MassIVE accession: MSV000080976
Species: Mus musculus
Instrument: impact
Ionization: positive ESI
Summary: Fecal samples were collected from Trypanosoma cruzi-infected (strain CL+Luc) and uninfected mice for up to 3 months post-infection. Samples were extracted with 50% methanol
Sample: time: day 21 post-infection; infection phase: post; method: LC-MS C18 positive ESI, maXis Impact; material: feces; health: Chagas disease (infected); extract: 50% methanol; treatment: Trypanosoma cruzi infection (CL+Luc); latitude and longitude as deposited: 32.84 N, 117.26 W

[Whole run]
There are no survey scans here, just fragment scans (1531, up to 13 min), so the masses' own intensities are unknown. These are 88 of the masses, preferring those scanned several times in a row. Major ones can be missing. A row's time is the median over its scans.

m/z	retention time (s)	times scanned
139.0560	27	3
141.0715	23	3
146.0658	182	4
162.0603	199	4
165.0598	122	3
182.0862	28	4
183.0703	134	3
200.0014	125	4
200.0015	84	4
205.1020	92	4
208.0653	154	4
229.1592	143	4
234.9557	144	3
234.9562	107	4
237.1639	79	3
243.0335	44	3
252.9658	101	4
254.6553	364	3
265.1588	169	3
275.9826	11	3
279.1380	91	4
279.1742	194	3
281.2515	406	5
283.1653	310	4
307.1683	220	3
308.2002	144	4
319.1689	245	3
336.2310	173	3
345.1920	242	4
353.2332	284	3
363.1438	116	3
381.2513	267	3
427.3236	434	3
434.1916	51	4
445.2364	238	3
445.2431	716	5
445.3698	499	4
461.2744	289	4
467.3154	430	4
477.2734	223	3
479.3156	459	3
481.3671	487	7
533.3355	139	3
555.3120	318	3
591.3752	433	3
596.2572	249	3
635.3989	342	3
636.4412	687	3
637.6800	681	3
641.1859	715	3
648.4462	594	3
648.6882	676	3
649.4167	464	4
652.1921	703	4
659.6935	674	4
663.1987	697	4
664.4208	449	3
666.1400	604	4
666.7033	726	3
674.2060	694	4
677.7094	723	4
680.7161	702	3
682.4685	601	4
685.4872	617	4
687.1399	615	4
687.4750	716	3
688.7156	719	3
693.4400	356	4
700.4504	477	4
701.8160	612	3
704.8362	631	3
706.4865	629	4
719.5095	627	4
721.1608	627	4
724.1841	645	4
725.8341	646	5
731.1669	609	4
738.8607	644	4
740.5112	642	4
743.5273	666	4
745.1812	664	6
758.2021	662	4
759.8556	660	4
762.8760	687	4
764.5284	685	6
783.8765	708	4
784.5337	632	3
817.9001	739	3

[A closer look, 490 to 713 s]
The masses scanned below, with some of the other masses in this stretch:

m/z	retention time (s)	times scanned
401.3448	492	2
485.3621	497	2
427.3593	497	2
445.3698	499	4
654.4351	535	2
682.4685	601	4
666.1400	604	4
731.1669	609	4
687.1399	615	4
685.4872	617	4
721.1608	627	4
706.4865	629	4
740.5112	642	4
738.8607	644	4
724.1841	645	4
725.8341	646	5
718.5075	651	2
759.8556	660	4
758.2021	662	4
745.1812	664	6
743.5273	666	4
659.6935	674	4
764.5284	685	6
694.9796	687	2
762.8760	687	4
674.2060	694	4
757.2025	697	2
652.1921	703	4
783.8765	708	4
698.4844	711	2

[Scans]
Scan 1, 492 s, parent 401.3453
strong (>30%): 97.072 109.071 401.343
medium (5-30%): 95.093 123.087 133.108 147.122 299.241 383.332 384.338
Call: Losses from the precursor: H2O to 383.332. Likely formula C27H44O2 ([M+H]+, ion C27H45O2+). Some main peaks are unassigned, so the spectrum may be mixed.

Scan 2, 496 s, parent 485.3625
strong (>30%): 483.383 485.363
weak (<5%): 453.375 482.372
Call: Composition C29H50NaO4+; not identified further. Another ion of the same compound would help confirm this.

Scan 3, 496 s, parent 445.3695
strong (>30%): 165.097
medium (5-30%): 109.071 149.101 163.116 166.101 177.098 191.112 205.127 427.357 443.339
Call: Losses from the precursor: H2O to 427.357. Best ion formula, uncertain: C29H49O3+. This scan alone may not settle the call. Some main peaks are unassigned, so the spectrum may be mixed.

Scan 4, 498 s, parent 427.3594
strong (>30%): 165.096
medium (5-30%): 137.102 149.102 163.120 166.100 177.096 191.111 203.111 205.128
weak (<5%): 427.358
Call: Composition C29H47O2+; not identified further. This scan alone may not settle the call. Some main peaks are unassigned, so the spectrum may be mixed.

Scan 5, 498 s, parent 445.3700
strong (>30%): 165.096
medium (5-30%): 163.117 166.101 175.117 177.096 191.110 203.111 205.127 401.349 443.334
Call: Composition C29H49O3+; not identified further. Some main peaks are unassigned, so the spectrum may be mixed.

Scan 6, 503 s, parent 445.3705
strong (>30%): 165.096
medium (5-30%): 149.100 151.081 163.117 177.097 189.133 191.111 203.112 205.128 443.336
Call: Composition C29H49O3+; not identified further. This scan alone may not settle the call. Some main peaks are unassigned, so the spectrum may be mixed.

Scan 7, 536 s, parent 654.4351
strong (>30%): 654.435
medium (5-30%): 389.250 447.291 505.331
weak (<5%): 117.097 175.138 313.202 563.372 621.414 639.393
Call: Losses from the precursor: C3H9NO2 to 563.372. Tentative formulas, best first: C32H65NO10P+, score 0.10.

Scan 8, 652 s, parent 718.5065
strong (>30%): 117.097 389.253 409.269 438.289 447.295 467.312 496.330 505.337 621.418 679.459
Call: Tentative formulas, best first: C38H73NO9P+, score 0.23.

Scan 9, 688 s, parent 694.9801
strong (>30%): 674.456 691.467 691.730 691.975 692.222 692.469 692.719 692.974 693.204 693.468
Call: Likely inorganic or metal-containing ion. This scan alone may not settle the call.

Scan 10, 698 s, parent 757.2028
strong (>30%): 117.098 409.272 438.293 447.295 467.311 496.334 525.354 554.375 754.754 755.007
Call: No confident match or formula.

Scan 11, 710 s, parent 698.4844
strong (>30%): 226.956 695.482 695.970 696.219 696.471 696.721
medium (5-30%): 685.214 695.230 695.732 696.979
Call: Unknown.

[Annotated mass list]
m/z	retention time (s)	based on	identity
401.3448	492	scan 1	probably C27H44O2 [M+H]+ (the spectrum may be mixed)
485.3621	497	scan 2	probably C29H50NaO4+
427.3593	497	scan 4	probably C29H47O2+ (the spectrum may be mixed)
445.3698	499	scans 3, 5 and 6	tentatively C29H49O3+ (the spectrum may be mixed)
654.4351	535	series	probably an ethoxylated polymer, one of a series 44.026 Da apart in neutral mass
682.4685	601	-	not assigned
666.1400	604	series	probably an ethoxylated polymer, one of a series 44.026 Da apart in neutral mass
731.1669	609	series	probably an ethoxylated polymer, one of a series 44.026 Da apart in neutral mass
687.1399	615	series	probably an ethoxylated polymer, one of a series 44.026 Da apart in neutral mass
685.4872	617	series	probably an ethoxylated polymer, one of a series 44.026 Da apart in neutral mass
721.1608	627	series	probably an ethoxylated polymer, one of a series 44.026 Da apart in neutral mass
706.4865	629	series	probably an ethoxylated polymer, one of a series 44.026 Da apart in neutral mass
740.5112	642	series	probably an ethoxylated polymer, one of a series 44.026 Da apart in neutral mass
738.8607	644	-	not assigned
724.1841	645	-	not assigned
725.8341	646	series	probably an ethoxylated polymer, one of a series 44.026 Da apart in neutral mass
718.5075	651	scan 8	not assigned
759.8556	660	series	probably an ethoxylated polymer, one of a series 44.026 Da apart in neutral mass
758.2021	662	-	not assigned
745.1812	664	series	probably an ethoxylated polymer, one of a series 44.026 Da apart in neutral mass
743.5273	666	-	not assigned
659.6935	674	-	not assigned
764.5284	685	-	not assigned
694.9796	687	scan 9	probably an inorganic or metal-containing ion
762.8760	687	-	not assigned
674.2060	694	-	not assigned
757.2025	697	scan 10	not assigned
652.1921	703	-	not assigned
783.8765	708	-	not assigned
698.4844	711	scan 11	not assigned